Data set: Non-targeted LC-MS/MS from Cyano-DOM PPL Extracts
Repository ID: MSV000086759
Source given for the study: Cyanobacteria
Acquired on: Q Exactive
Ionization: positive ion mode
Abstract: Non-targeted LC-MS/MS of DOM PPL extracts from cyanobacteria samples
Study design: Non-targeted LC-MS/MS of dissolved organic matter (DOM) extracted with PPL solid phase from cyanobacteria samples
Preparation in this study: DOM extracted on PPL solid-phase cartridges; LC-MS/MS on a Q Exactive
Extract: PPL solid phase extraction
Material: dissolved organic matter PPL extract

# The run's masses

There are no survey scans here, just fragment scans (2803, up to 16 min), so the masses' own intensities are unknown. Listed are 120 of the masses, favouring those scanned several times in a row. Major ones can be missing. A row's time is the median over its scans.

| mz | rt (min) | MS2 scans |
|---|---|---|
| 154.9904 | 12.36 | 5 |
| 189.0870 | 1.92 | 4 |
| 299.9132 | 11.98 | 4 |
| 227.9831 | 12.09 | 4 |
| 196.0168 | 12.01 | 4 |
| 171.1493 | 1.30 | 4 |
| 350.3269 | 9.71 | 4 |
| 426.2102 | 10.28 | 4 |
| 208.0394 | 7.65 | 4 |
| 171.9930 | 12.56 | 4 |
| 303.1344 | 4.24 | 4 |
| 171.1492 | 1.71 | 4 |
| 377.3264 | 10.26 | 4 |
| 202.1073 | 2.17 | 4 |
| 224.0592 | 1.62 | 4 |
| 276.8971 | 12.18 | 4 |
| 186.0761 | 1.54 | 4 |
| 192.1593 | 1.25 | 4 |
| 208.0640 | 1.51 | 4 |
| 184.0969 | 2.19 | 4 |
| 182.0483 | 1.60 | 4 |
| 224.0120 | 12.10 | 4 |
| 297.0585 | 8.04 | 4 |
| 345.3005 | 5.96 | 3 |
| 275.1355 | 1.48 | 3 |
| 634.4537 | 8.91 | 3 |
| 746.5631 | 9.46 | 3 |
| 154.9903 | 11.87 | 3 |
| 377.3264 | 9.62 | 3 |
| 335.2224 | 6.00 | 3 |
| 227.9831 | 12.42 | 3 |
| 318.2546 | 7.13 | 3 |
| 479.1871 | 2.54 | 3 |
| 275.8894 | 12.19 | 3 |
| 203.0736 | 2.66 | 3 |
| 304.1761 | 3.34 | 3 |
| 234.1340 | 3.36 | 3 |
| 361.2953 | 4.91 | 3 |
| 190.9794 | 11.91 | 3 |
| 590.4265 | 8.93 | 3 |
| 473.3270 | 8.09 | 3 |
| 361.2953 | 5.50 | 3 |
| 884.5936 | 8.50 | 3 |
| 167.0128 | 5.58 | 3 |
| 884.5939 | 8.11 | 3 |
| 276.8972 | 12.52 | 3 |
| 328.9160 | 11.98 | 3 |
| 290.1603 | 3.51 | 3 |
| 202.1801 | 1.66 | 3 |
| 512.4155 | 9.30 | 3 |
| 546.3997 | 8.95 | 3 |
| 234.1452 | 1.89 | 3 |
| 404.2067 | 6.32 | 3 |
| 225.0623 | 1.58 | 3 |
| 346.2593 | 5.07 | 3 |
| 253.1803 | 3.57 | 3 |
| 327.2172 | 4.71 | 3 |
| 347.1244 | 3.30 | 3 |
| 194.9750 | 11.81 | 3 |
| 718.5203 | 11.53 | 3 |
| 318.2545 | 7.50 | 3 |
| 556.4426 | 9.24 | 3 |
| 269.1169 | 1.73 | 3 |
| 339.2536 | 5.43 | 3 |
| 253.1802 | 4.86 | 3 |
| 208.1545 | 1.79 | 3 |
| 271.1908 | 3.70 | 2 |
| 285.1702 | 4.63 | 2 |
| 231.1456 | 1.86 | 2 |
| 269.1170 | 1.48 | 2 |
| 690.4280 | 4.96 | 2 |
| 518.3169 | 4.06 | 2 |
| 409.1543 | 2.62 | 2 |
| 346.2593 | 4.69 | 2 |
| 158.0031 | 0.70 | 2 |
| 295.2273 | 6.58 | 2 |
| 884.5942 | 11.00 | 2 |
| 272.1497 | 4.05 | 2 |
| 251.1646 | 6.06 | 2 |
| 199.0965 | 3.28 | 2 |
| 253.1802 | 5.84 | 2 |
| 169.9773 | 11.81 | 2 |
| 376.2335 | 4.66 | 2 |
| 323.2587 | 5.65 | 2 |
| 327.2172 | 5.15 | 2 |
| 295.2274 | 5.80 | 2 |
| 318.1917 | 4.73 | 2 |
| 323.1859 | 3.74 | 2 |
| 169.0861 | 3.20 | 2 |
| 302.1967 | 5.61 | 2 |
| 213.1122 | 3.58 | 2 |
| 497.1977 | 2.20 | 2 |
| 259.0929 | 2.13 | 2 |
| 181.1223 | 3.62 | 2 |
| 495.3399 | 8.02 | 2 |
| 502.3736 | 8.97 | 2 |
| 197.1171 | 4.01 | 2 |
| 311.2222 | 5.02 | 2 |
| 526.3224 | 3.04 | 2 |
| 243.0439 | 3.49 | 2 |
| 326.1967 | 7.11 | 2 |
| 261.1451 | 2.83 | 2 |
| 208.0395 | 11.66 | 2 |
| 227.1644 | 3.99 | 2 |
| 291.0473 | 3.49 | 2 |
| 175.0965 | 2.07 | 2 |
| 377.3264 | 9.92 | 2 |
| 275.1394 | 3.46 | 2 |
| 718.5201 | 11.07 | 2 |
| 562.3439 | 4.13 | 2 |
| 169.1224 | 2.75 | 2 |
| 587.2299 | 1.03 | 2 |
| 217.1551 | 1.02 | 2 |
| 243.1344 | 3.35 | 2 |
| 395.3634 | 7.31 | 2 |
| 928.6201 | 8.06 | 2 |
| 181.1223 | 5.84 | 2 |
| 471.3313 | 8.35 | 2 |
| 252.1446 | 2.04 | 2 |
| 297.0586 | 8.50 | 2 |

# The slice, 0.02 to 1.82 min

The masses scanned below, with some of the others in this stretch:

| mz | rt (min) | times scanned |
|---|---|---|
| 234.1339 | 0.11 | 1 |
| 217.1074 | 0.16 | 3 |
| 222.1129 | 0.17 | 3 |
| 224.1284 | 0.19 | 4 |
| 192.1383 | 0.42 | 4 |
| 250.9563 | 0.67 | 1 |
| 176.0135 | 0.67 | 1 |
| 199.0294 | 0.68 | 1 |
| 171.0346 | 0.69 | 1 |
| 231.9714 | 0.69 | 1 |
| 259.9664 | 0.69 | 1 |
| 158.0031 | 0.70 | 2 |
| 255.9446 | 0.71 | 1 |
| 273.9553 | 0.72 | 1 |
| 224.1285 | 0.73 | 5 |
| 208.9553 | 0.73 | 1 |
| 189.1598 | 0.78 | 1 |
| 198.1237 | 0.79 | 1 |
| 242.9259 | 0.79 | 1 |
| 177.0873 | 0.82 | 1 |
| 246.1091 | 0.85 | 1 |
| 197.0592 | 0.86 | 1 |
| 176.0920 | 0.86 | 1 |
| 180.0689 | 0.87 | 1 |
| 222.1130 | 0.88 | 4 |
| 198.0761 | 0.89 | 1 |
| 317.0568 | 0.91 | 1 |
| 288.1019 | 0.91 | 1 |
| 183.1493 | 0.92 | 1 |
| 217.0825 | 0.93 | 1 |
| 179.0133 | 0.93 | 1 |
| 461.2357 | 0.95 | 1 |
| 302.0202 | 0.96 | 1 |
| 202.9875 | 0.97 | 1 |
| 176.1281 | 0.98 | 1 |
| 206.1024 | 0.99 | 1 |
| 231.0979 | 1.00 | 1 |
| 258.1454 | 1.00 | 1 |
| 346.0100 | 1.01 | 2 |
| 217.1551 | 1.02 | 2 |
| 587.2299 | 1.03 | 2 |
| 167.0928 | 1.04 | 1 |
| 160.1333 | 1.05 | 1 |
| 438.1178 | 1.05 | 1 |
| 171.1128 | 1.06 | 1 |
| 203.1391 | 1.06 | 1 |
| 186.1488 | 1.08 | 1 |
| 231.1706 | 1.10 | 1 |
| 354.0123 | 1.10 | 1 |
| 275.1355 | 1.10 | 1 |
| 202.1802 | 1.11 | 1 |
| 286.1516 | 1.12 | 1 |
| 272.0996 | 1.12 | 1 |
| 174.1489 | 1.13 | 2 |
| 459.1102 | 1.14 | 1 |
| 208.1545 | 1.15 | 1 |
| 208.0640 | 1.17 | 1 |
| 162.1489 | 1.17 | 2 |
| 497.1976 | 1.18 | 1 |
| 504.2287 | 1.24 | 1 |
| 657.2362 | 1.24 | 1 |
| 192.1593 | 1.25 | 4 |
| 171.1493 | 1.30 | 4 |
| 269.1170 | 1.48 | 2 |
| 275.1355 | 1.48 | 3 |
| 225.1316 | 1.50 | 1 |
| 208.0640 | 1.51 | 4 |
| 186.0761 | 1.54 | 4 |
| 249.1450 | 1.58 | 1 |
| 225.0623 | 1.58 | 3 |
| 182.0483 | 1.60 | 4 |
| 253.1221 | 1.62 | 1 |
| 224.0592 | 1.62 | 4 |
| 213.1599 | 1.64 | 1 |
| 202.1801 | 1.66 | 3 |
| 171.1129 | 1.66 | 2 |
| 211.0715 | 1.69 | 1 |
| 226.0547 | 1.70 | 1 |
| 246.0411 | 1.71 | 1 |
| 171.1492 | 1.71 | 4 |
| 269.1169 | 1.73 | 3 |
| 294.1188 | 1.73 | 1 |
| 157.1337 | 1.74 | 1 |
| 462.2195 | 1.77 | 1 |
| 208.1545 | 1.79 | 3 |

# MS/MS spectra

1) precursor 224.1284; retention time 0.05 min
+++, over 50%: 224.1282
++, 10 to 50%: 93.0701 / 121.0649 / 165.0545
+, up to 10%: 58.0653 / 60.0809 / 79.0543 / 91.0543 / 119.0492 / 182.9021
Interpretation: The ion is C12H18NO3+. (p = 1.00).
Annotated peaks: m/z 224.1282 precursor; m/z 165.0545 C9H9O3+ (loss of C3H9N); m/z 121.0649 C8H9O+ (loss of C4H9NO2); m/z 119.0492 C8H7O+ (loss of C4H11NO2); m/z 93.0701 C7H9+ (loss of C5H9NO3); m/z 91.0543 C7H7+ (loss of C5H11NO3); m/z 79.0543 C6H7+ (loss of C6H11NO3); m/z 60.0809 C3H10N+ (loss of C9H8O3); m/z 58.0653 C3H8N+ (loss of C9H10O3)
Possible structures for C12H18NO3 [M]+ (probability): tyrosine betaine, C[N+](C)(C)C(Cc1ccc(O)cc1)C(=O)O (10%); C[N+](C)(C)CC(OC(=O)O)c1ccccc1 (in silico) (5%); none of these (85%)

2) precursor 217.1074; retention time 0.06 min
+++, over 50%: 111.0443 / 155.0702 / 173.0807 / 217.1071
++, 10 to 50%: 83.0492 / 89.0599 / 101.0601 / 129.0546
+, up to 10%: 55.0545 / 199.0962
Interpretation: The ion is C10H17O5+. (p = 0.99).
Annotated peaks: m/z 217.1071 precursor; m/z 199.0962 C10H15O4+ (loss of H2O); m/z 173.0807 C8H13O4+ (loss of C2H4O); m/z 155.0702 C8H11O3+ (loss of C2H6O2); m/z 129.0546 C6H9O3+ (loss of C4H8O2); m/z 111.0443 C6H7O2+ (loss of C4H10O3); m/z 101.0601 C5H9O2+ (loss of C5H8O3); m/z 89.0599 C4H9O2+ (loss of C6H8O3); m/z 83.0492 C5H7O+ (loss of C5H10O4); m/z 55.0545 C4H7+ (loss of C6H10O5)

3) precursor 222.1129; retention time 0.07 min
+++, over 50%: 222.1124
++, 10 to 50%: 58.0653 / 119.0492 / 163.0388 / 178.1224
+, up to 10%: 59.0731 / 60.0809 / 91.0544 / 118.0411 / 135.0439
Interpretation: The ion is C12H16NO3+. (p = 1.00).
Annotated peaks: m/z 222.1124 precursor; m/z 178.1224 C11H16NO+ (loss of CO2); m/z 163.0388 C9H7O3+ (loss of C3H9N); m/z 135.0439 C8H7O2+ (loss of C4H9NO); m/z 119.0492 C8H7O+ (loss of C4H9NO2); m/z 91.0544 C7H7+ (loss of C5H9NO3); m/z 58.0653 C3H8N+ (loss of C9H8O3)
Possible structures for C12H16NO3 [M]+ (probability): C[N+](C)(C)CC(=O)c1ccc(C(=O)O)cc1 (in silico) (9%); C[N+](C)(C)C(C(=O)O)C(=O)c1ccccc1 (in silico) (7%); none of these (84%)

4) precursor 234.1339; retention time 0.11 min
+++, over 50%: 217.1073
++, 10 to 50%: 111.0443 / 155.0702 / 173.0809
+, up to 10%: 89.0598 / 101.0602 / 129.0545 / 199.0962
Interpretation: The ion is C10H20NO5+. (p = 1.00).
Annotated peaks: m/z 217.1073 C10H17O5+ (loss of NH3); m/z 199.0962 C10H15O4+ (loss of H2O + NH3); m/z 173.0809 C8H13O4+ (loss of C2H7NO); m/z 155.0702 C8H11O3+; m/z 111.0443 C6H7O2+; m/z 89.0598 C4H9O2+ (loss of C6H11NO3)

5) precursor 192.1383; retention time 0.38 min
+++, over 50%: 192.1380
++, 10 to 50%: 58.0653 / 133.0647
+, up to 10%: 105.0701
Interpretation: The ion is C12H18NO+. (p = 0.91).
Annotated peaks: m/z 192.1380 precursor; m/z 133.0647 C9H9O+ (loss of C3H9N); m/z 105.0701 C8H9+ (loss of C4H9NO); m/z 58.0653 C3H8N+ (loss of C9H10O)

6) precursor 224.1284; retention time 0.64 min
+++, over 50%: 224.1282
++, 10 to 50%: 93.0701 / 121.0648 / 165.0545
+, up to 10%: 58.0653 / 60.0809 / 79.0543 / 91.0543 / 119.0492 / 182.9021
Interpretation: The ion is C12H18NO3+. (p = 1.00).
Annotated peaks: m/z 224.1282 precursor; m/z 165.0545 C9H9O3+ (loss of C3H9N); m/z 121.0648 C8H9O+ (loss of C4H9NO2); m/z 119.0492 C8H7O+ (loss of C4H11NO2); m/z 93.0701 C7H9+ (loss of C5H9NO3); m/z 91.0543 C7H7+ (loss of C5H11NO3); m/z 79.0543 C6H7+ (loss of C6H11NO3); m/z 60.0809 C3H10N+ (loss of C9H8O3); m/z 58.0653 C3H8N+ (loss of C9H10O3)
Possible structures for C12H18NO3 [M]+ (probability): tyrosine betaine, C[N+](C)(C)C(Cc1ccc(O)cc1)C(=O)O (10%); C[N+](C)(C)CC(OC(=O)O)c1ccccc1 (in silico) (5%); none of these (85%)

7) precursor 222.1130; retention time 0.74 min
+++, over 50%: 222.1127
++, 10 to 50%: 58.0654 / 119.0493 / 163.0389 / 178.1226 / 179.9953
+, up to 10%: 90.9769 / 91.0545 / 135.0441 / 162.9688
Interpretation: The ion is C12H16NO3+. (p = 1.00).
Annotated peaks: m/z 222.1127 precursor; m/z 178.1226 C11H16NO+ (loss of CO2); m/z 163.0389 C9H7O3+ (loss of C3H9N); m/z 135.0441 C8H7O2+ (loss of C4H9NO); m/z 119.0493 C8H7O+ (loss of C4H9NO2); m/z 91.0545 C7H7+ (loss of C5H9NO3); m/z 58.0654 C3H8N+ (loss of C9H8O3)
Possible structures for C12H16NO3 [M]+ (probability): C[N+](C)(C)CC(=O)c1ccc(C(=O)O)cc1 (in silico) (9%); C[N+](C)(C)C(C(=O)O)C(=O)c1ccccc1 (in silico) (7%); none of these (84%)

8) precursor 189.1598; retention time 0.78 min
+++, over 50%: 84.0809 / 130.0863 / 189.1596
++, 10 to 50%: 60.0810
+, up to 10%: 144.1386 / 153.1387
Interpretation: The ion is C9H21N2O2+. (p = 1.00). Likely class: Carboxylic acids and derivatives.
Annotated peaks: m/z 189.1596 precursor; m/z 130.0863 C6H12NO2+ (loss of C3H9N); m/z 84.0809 C5H10N+ (loss of C4H11NO2); m/z 60.0810 C3H10N+ (loss of C6H11NO2)

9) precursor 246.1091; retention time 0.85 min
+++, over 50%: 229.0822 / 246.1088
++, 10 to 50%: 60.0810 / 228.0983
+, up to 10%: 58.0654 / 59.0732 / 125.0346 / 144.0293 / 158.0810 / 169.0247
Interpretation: The ion is C9H16N3O5+. (p = 1.00).
Annotated peaks: m/z 246.1088 precursor; m/z 229.0822 C9H13N2O5+ (loss of NH3); m/z 228.0983 C9H14N3O4+ (loss of H2O); m/z 158.0810 C7H12NO3+ (loss of C2H4N2O2); m/z 144.0293 C5H6NO4+ (loss of C4H10N2O); m/z 125.0346 C5H5N2O2+ (loss of C4H11NO3); m/z 60.0810 C3H10N+ (loss of C6H6N2O5); m/z 58.0654 C3H8N+ (loss of C6H8N2O5)

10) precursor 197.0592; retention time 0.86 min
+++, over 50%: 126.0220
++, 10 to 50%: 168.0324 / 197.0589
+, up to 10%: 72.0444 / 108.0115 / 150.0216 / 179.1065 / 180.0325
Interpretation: C5H13N2O4S+; most likely C5H12N2O4S as [M+H]+. No structure assigned. (p = 0.99).
Annotated peaks: m/z 197.0589 precursor; m/z 180.0325 C5H10NO4S+ (loss of NH3); m/z 168.0324 C4H10NO4S+ (loss of CH3N); m/z 126.0220 C2H8NO3S+ (loss of C3H5NO)
Possible structures for C5H12N2O4S [M+H]+ (probability): 2-(3-aminopropanoylamino)ethanesulfonic acid, NCCC(=O)NCCS(=O)(=O)O (in silico) (20%); 2-aminoethylsulfonyl 3-aminopropanoate, NCCC(=O)OS(=O)(=O)CCN (3%); none of these (77%)

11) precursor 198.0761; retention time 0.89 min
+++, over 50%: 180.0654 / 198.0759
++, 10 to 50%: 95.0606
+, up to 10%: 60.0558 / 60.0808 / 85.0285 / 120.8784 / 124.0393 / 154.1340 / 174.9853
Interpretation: Ion formula probably C9H12NO4+. (p = 0.86).
Annotated peaks: m/z 198.0759 precursor; m/z 180.0654 C9H10NO3+ (loss of H2O); m/z 124.0393 C6H6NO2+ (loss of C3H6O2)

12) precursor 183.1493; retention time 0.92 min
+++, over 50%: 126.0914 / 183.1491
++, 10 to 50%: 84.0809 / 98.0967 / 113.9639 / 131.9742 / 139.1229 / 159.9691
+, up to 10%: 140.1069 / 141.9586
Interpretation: The ion is C10H19N2O+. (p = 0.95).
Annotated peaks: m/z 183.1491 precursor; m/z 140.1069 C8H14NO+ (loss of C2H5N); m/z 139.1229 C8H15N2+ (loss of C2H4O); m/z 126.0914 C7H12NO+ (loss of C3H7N); m/z 98.0967 C6H12N+ (loss of C4H7NO); m/z 84.0809 C5H10N+ (loss of C5H9NO)

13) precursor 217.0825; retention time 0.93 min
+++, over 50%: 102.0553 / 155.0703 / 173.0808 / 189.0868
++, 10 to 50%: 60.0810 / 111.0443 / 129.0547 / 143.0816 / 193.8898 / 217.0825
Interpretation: C8H13N2O5+; most likely C8H12N2O5 as [M+H]+. No structure assigned. (p = 0.84). Likely class: Carboxylic acids and derivatives.
Annotated peaks: m/z 217.0825 precursor; m/z 189.0868 C7H13N2O4+ (loss of CO); m/z 143.0816 C6H11N2O2+ (loss of C2H2O3); m/z 129.0547 C6H9O3+ (loss of C2H4N2O2); m/z 111.0443 C6H7O2+ (loss of C2H6N2O3); m/z 102.0553 C4H8NO2+ (loss of C4H5NO3); m/z 60.0810 C3H10N+ (loss of C5H3NO5)

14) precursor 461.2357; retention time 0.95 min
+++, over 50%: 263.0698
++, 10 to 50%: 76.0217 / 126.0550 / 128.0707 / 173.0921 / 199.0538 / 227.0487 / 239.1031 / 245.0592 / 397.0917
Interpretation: C18H33N6O8+; most likely C18H32N6O8 as [M+H]+. No structure assigned. A better scan would help confirm this. (p = 0.86).
Annotated peaks: m/z 173.0921 C7H13N2O3+; m/z 128.0707 C6H10NO2+; m/z 126.0550 C6H8NO2+
Possible structures for C18H32N6O8 [M+H]+ (probability): CC(N)C(=O)NC(CCC(=O)NC(CCCC(N)C(=O)O)C(=O)NC(C)C(=O)O)C(N)=O (in silico) (17%); none of these (83%)

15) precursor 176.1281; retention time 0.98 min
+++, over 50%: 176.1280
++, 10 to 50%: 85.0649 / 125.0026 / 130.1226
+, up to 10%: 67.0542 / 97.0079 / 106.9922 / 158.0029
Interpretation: The ion is C8H18NO3+. (p = 0.98).
Annotated peaks: m/z 176.1280 precursor; m/z 130.1226 C7H16NO+ (loss of CH2O2); m/z 85.0649 C5H9O+ (loss of C3H9NO2)

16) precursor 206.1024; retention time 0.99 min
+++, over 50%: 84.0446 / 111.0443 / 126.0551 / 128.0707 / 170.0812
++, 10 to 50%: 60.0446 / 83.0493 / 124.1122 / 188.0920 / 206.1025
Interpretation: C8H16NO5+; most likely C8H15NO5 as [M+H]+. No structure assigned. (p = 0.90).
Annotated peaks: m/z 206.1025 precursor; m/z 188.0920 C8H14NO4+ (loss of H2O); m/z 170.0812 C8H12NO3+ (loss of 2 H2O); m/z 128.0707 C6H10NO2+ (loss of C2H6O3); m/z 126.0551 C6H8NO2+; m/z 111.0443 C6H7O2+; m/z 84.0446 C4H6NO+ (loss of C4H10O4); m/z 83.0493 C5H7O+ (loss of C3H9NO4); m/z 60.0446 C2H6NO+ (loss of C6H10O4)

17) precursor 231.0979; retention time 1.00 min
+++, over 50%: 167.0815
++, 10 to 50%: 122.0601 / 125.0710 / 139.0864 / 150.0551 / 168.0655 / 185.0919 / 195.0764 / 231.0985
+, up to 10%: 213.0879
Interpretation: C9H15N2O5+; most likely C9H14N2O5 as [M+H]+. No structure assigned. (p = 0.86).
Annotated peaks: m/z 231.0985 precursor; m/z 213.0879 C9H13N2O4+ (loss of H2O); m/z 195.0764 C9H11N2O3+ (loss of 2 H2O); m/z 185.0919 C8H13N2O3+ (loss of CH2O2); m/z 168.0655 C8H10NO3+ (loss of CH5NO2); m/z 167.0815 C8H11N2O2+ (loss of CH2O2 + H2O); m/z 150.0551 C8H8NO2+; m/z 139.0864 C7H11N2O+ (loss of C2H4O4); m/z 125.0710 C6H9N2O+ (loss of C3H6O4); m/z 122.0601 C7H8NO+ (loss of C2H7NO4)

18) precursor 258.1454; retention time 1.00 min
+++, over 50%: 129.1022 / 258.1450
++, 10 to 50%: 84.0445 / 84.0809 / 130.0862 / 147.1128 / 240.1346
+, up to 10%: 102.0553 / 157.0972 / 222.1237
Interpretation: Level 3: related to the [M+H]+ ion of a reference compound, NC(CCCCNC(=O)CCC(N)C(=O)O)C(=O)O, with -H2O (-18.0106 Da). (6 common, 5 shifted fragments) Ion formula C11H20N3O4+. The scaffold is a hypothesis.
Annotated peaks: m/z 258.1450 precursor; m/z 240.1346 C11H18N3O3+ (loss of H2O); m/z 147.1128 C6H15N2O2+ (loss of C5H5NO2); m/z 130.0862 C6H12NO2+ (loss of C5H8N2O2); m/z 129.1022 C6H13N2O+ (loss of C5H7NO3); m/z 102.0553 C4H8NO2+ (loss of C7H12N2O2); m/z 84.0809 C5H10N+ (loss of C6H10N2O4); m/z 84.0445 C4H6NO+ (loss of C7H14N2O3)

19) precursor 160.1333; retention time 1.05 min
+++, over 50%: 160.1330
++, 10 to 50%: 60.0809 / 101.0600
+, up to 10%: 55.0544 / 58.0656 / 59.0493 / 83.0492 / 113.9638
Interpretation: The ion is C8H18NO2+. (p = 1.00).
Annotated peaks: m/z 160.1330 precursor; m/z 101.0600 C5H9O2+ (loss of C3H9N); m/z 83.0492 C5H7O+; m/z 60.0809 C3H10N+ (loss of C5H8O2); m/z 55.0544 C4H7+ (loss of C4H11NO2)

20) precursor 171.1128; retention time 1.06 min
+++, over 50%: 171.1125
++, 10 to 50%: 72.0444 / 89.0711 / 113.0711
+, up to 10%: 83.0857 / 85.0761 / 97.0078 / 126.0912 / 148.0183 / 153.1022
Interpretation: The ion is C8H15N2O2+. (p = 0.99).
Annotated peaks: m/z 171.1125 precursor; m/z 153.1022 C8H13N2O+ (loss of H2O); m/z 126.0912 C7H12NO+ (loss of CH3NO); m/z 113.0711 C5H9N2O+ (loss of C3H6O); m/z 89.0711 C3H9N2O+ (loss of C5H6O); m/z 85.0761 C4H9N2+ (loss of C4H6O2); m/z 83.0857 C6H11+ (loss of C2H4N2O2); m/z 72.0444 C3H6NO+ (loss of C5H9NO)

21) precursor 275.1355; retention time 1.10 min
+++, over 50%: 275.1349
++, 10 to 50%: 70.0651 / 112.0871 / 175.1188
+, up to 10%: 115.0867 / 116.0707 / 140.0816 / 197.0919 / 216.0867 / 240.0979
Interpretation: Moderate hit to 5-carbamimidamido-2-(3-carboxypropanoylamino)pentanoic acid, N(C(=O)CCC(=O)O)C(CCCNC(=N)N)C(=O)O; C10H18N4O5 as [M+H]+. The formula is firmer than the structure. (Organic acids and derivatives > Carboxylic acids and derivatives).
Annotated peaks: m/z 275.1349 precursor; m/z 240.0979 C10H14N3O4+ (loss of H2O + NH3); m/z 216.0867 C9H14NO5+ (loss of CH5N3); m/z 197.0919 C9H13N2O3+ (loss of CH6N2O2); m/z 175.1188 C6H15N4O2+ (loss of C4H4O3); m/z 140.0816 C6H10N3O+ (loss of C4H9NO4); m/z 116.0707 C5H10NO2+ (loss of C5H9N3O3); m/z 112.0871 C5H10N3+ (loss of C5H9NO5); m/z 70.0651 C4H8N+

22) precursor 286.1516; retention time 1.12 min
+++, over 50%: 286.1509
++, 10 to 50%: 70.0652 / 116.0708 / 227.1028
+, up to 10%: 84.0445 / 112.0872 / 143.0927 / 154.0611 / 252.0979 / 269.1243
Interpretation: C11H20N5O4+; most likely C11H19N5O4 as [M+H]+. No structure assigned. (p = 0.84).
Annotated peaks: m/z 286.1509 precursor; m/z 269.1243 C11H17N4O4+ (loss of NH3); m/z 227.1028 C10H15N2O4+ (loss of CH5N3); m/z 154.0611 C6H8N3O2+ (loss of C5H12N2O2); m/z 143.0927 C5H11N4O+ (loss of C6H9NO3); m/z 116.0708 C5H10NO2+ (loss of C6H10N4O2); m/z 112.0872 C5H10N3+ (loss of C6H10N2O4); m/z 84.0445 C4H6NO+; m/z 70.0652 C4H8N+
Possible structures for C11H19N5O4 [M+H]+ (probability): NC(N)=NCCCC(NC(=O)C1CCC(=O)N1)C(=O)O (17%); none of these (83%)

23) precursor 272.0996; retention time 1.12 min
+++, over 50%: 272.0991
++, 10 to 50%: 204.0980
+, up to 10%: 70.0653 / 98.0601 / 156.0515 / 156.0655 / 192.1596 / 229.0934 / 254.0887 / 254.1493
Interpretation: Formula only (level 4): C9H13N5O5, [M+H]+.
Annotated peaks: m/z 272.0991 precursor; m/z 254.0887 C9H12N5O4+ (loss of H2O); m/z 229.0934 C8H13N4O4+ (loss of HNCO); m/z 204.0980 C7H14N3O4+ (loss of C2N2O); m/z 156.0655 C7H10NO3+ (loss of C2H4N4O2); m/z 98.0601 C5H8NO+ (loss of C4H6N4O4); m/z 70.0653 C4H8N+

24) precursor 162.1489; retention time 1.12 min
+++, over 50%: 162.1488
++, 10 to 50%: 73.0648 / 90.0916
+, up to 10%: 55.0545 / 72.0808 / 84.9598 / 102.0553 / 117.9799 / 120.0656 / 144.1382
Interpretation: The ion is C8H20NO2+. (p = 1.00).
Annotated peaks: m/z 162.1488 precursor; m/z 144.1382 C8H18NO+ (loss of H2O); m/z 90.0916 C4H12NO+ (loss of C4H8O); m/z 73.0648 C4H9O+ (loss of C4H11NO); m/z 72.0808 C4H10N+ (loss of C4H10O2); m/z 55.0545 C4H7+

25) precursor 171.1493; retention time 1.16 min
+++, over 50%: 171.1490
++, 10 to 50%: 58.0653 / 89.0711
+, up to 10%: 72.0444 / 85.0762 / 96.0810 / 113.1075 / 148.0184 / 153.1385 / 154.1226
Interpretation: C9H19N2O+; most likely C9H18N2O as [M+H]+. No structure assigned. (p = 0.85).
Annotated peaks: m/z 171.1490 precursor; m/z 154.1226 C9H16NO+ (loss of NH3); m/z 153.1385 C9H17N2+ (loss of H2O); m/z 113.1075 C6H13N2+ (loss of C3H6O); m/z 96.0810 C6H10N+ (loss of C3H9NO); m/z 89.0711 C3H9N2O+ (loss of C6H10); m/z 85.0762 C4H9N2+ (loss of C5H10O); m/z 72.0444 C3H6NO+ (loss of C6H13N); m/z 58.0653 C3H8N+ (loss of C6H11NO)
Possible structures for C9H18N2O [M+H]+ (probability): CC1(C)CC(=NO)CC(C)(C)N1 (10%); none of these (90%)

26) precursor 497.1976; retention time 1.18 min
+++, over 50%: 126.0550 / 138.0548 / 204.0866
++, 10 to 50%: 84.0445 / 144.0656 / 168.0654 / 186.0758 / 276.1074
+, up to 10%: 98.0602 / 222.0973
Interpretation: Neutral formula C19H32N2O13 ([M+H]+); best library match (NAG)(NAM)-None, SMILES CC(=O)NC1C(OC2C(CO)OC(O)C(NC(C)=O)C2OC(C)C(=O)O)OC(CO)C(O)C1O. Belongs to Organic oxygen compounds / Organooxygen compounds.
Annotated peaks: m/z 276.1074 C11H18NO7+; m/z 204.0866 C8H14NO5+ HexNAc oxonium; m/z 186.0758 C8H12NO4+; m/z 168.0654 C8H10NO3+; m/z 144.0656 C6H10NO3+; m/z 138.0548 C7H8NO2+; m/z 126.0550 C6H8NO2+; m/z 98.0602 C5H8NO+; m/z 84.0445 C4H6NO+

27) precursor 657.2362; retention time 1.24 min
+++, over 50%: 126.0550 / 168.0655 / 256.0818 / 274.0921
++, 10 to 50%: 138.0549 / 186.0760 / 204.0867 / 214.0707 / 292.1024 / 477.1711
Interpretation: The ion is C25H41N2O18+. (p = 1.00).
Annotated peaks: m/z 477.1711 C19H29N2O12+ (loss of C6H12O6); m/z 292.1024 C11H18NO8+; m/z 274.0921 C11H16NO7+; m/z 256.0818 C11H14NO6+; m/z 214.0707 C9H12NO5+; m/z 204.0867 C8H14NO5+; m/z 186.0760 C8H12NO4+; m/z 168.0655 C8H10NO3+; m/z 138.0549 C7H8NO2+; m/z 126.0550 C6H8NO2+

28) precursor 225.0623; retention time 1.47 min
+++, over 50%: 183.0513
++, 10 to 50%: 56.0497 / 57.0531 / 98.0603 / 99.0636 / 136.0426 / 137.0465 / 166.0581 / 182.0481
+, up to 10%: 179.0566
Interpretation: The ion is C7H14NO5S+. The selected precursor is its M+1 isotope peak.

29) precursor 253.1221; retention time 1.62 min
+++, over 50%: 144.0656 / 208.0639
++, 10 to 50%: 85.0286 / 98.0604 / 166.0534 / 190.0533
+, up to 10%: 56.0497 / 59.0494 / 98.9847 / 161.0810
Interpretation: Losses from the precursor: C2H7N to 208.0639. Low-mass fragments fit 59.0494 C3H7O+, 56.0497 C3H6N+. Candidate ion formulas, none certain: C9H21N2O4S+ 0.37.

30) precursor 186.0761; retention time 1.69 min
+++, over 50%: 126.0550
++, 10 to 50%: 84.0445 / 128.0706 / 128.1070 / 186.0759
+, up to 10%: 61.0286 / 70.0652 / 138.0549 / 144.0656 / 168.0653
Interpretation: The ion is C8H12NO4+. (p = 0.99).
Annotated peaks: m/z 186.0759 precursor; m/z 128.0706 C6H10NO2+ (loss of C2H2O2); m/z 126.0550 C6H8NO2+ (loss of C2H4O2); m/z 84.0445 C4H6NO+ (loss of C4H6O3)

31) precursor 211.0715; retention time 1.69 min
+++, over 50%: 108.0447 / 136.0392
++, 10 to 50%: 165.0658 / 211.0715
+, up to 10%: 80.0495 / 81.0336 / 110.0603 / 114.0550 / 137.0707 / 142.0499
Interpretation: The ion is C9H11N2O4+. (p = 0.99). Likely class: Carboxylic acids and derivatives.
Annotated peaks: m/z 211.0715 precursor; m/z 165.0658 C8H9N2O2+ (loss of CH2O2); m/z 142.0499 C6H8NO3+ (loss of C3H3NO); m/z 137.0707 C7H9N2O+ (loss of C2H2O3); m/z 136.0392 C7H6NO2+ (loss of C2H5NO2); m/z 108.0447 C6H6NO+ (loss of C3H5NO3)

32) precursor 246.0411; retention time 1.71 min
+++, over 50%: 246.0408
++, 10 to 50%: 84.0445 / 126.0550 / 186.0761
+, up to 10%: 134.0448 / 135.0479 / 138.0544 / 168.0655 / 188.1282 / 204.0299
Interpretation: [M+Na]+ of C7H13NO5S; best candidate, uncertain: N-acetyl-methionine sulfone, CC(=O)NC(CCS(C)(=O)=O)C(=O)O. (p = 0.55). Likely class: Carboxylic acids and derivatives. Another ion of the same compound would help confirm this.
Annotated peaks: m/z 246.0408 precursor; m/z 204.0299 C5H11NNaO4S+ (loss of C2H2O); m/z 138.0544 C7H8NO2+; m/z 135.0479 C5H11O2S+ (loss of C2H2NNaO3); m/z 134.0448 C4H8NO4+ (loss of C3H5NaOS); m/z 126.0550 C6H8NO2+; m/z 84.0445 C4H6NO+ (loss of C3H7NaO4S)

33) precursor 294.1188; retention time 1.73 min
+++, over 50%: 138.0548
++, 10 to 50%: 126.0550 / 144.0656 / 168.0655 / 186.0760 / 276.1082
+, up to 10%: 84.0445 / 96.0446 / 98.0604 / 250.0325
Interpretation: [M+H]+ of N-Acetylmuramic Acid (C11H19NO8); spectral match. C1(NC(C)=O)C(O)OC(CO)C(O)C1OC(C)C(=O)O.
Annotated peaks: m/z 276.1082 C11H18NO7+ (loss of H2O); m/z 186.0760 C8H12NO4+ (loss of C3H8O4); m/z 168.0655 C8H10NO3+; m/z 144.0656 C6H10NO3+ (loss of C5H10O5); m/z 138.0548 C7H8NO2+; m/z 126.0550 C6H8NO2+ (loss of C5H12O6); m/z 98.0604 C5H8NO+ (loss of C6H12O7); m/z 96.0446 C5H6NO+ (loss of C6H14O7); m/z 84.0445 C4H6NO+

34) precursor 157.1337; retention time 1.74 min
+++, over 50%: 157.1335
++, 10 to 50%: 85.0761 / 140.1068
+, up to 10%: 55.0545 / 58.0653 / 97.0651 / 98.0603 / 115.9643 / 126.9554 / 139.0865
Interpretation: C8H17N2O+; most likely C8H16N2O as [M+H]+. No structure assigned. (p = 0.87).
Annotated peaks: m/z 157.1335 precursor; m/z 140.1068 C8H14NO+ (loss of NH3); m/z 98.0603 C5H8NO+ (loss of C3H9N); m/z 97.0651 C6H9O+ (loss of C2H8N2); m/z 85.0761 C4H9N2+ (loss of C4H8O); m/z 58.0653 C3H8N+ (loss of C5H9NO); m/z 55.0545 C4H7+ (loss of C4H10N2O)

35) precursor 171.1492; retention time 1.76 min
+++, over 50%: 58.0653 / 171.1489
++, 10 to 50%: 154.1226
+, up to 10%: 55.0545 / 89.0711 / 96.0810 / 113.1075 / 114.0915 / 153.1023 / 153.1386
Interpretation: C9H19N2O+; most likely C9H18N2O as [M+H]+. No structure assigned. (p = 0.98).
Annotated peaks: m/z 171.1489 precursor; m/z 154.1226 C9H16NO+ (loss of NH3); m/z 153.1386 C9H17N2+ (loss of H2O); m/z 114.0915 C6H12NO+ (loss of C3H7N); m/z 113.1075 C6H13N2+ (loss of C3H6O); m/z 96.0810 C6H10N+ (loss of C3H9NO); m/z 89.0711 C3H9N2O+ (loss of C6H10); m/z 58.0653 C3H8N+ (loss of C6H11NO); m/z 55.0545 C4H7+ (loss of C5H12N2O)
Possible structures for C9H18N2O [M+H]+ (probability): CC1(C)CC(=NO)CC(C)(C)N1 (38%); none of these (62%)

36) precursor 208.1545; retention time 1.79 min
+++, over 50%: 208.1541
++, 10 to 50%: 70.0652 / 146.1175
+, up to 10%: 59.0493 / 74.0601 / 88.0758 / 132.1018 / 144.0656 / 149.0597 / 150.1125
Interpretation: The ion is C9H22NO4+. (p = 0.93).
Annotated peaks: m/z 208.1541 precursor; m/z 150.1125 C6H16NO3+ (loss of C3H6O); m/z 146.1175 C7H16NO2+ (loss of C2H6O2); m/z 132.1018 C6H14NO2+ (loss of C3H8O2); m/z 88.0758 C4H10NO+ (loss of C5H12O3); m/z 74.0601 C3H8NO+ (loss of C6H14O3); m/z 70.0652 C4H8N+; m/z 59.0493 C3H7O+ (loss of C6H15NO3)

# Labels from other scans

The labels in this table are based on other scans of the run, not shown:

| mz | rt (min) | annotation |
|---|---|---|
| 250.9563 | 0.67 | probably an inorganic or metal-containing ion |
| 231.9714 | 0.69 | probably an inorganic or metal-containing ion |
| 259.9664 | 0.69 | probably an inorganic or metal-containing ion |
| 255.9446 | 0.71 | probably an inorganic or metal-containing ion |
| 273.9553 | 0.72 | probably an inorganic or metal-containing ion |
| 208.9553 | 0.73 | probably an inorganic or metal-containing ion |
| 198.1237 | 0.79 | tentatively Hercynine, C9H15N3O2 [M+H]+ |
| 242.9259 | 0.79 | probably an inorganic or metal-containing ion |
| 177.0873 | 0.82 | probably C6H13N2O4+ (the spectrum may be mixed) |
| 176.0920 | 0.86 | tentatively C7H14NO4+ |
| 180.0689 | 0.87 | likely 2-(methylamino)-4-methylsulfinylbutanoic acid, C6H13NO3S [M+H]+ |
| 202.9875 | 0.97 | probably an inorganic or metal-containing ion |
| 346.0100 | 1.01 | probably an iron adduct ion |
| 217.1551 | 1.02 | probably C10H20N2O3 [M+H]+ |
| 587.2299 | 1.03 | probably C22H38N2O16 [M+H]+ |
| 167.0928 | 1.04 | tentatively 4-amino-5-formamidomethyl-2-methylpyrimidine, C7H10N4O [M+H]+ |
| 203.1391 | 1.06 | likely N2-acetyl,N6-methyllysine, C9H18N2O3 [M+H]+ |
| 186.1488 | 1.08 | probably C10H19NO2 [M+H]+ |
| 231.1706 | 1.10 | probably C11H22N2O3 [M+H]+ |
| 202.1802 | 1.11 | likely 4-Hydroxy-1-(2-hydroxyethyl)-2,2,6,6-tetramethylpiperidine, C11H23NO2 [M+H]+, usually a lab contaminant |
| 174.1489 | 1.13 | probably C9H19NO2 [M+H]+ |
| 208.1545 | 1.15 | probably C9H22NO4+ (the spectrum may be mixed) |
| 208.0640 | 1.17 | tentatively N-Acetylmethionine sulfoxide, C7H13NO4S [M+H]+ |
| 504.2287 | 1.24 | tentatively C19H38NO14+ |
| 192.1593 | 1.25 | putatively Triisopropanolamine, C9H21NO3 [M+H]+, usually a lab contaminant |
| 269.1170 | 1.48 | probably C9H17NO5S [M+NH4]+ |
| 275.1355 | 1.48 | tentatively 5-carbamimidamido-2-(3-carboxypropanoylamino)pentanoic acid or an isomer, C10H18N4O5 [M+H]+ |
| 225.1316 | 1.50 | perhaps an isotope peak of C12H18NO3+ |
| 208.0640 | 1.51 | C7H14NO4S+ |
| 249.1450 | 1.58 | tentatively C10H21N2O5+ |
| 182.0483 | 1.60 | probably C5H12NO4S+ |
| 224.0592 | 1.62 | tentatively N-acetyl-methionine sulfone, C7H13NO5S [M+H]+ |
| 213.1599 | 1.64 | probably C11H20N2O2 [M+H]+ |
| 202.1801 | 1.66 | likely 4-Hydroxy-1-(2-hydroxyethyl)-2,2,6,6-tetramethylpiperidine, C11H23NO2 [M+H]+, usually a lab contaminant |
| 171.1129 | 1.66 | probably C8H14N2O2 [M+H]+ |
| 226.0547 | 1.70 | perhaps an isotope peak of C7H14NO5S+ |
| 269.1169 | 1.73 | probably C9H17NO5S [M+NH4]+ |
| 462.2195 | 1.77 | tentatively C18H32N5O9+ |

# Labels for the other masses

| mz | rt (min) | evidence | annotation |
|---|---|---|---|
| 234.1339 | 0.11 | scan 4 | C10H20NO5+ |
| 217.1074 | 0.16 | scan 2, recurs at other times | C10H17O5+ (perhaps background, or a peak's tail) |
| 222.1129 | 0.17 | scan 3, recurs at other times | C12H16NO3+ (perhaps background, or a peak's tail) |
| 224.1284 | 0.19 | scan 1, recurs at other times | C12H18NO3+ (perhaps background, or a peak's tail) |
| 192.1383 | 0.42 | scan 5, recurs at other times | C12H18NO+ (perhaps background, or a peak's tail) |
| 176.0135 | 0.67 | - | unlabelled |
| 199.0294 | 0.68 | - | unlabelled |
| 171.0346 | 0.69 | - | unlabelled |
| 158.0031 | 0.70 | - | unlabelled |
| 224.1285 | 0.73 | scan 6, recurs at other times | C12H18NO3+ (perhaps background, or a peak's tail) |
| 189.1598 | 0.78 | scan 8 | C9H21N2O2+ |
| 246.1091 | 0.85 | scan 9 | C9H16N3O5+ |
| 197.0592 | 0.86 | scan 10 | probably C5H12N2O4S [M+H]+ |
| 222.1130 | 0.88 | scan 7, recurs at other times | C12H16NO3+ (perhaps background, or a peak's tail) |
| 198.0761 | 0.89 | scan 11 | tentatively C9H12NO4+ |
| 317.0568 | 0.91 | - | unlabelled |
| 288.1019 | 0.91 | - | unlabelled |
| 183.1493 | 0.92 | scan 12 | C10H19N2O+ |
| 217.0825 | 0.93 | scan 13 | probably C8H12N2O5 [M+H]+ |
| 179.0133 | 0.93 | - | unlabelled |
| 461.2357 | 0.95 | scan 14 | probably C18H32N6O8 [M+H]+ |
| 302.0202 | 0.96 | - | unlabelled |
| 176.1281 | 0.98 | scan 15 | C8H18NO3+ |
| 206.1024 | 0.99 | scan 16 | probably C8H15NO5 [M+H]+ |
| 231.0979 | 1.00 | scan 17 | probably C9H14N2O5 [M+H]+ |
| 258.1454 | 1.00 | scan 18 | C11H20N3O4+ |
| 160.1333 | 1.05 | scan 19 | C8H18NO2+ |
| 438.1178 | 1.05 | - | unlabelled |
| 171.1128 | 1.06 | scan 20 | C8H15N2O2+ |
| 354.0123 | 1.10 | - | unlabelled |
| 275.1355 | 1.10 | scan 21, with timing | tentatively 5-carbamimidamido-2-(3-carboxypropanoylamino)pentanoic acid or an isomer, C10H18N4O5 [M+H]+, though it may just be [M+2Na-H]+ of the molecule that gives 231.1706 (C11H22N2O3) |
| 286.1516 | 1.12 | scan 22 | probably C11H19N5O4 [M+H]+ |
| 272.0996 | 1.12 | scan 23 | probably C9H13N5O5 [M+H]+ |
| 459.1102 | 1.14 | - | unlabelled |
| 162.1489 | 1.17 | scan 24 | C8H20NO2+ |
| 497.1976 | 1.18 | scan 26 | putatively (NAG)(NAM)-None, C19H32N2O13 [M+H]+ |
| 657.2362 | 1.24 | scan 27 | C25H41N2O18+ |
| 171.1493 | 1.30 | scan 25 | probably C9H18N2O [M+H]+ |
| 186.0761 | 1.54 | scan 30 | C8H12NO4+ |
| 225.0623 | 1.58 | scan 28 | perhaps an isotope peak of C7H14NO5S+ |
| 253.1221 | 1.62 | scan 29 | unlabelled |
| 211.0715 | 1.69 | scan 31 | C9H11N2O4+ |
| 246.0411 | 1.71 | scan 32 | tentatively N-acetyl-methionine sulfone, C7H13NO5S [M+Na]+ |
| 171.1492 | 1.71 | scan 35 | probably C9H18N2O [M+H]+ |
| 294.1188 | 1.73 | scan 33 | putatively N-Acetylmuramic Acid, C11H19NO8 [M+H]+ |
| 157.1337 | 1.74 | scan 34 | probably C8H16N2O [M+H]+ |
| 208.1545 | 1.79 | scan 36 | C9H22NO4+ |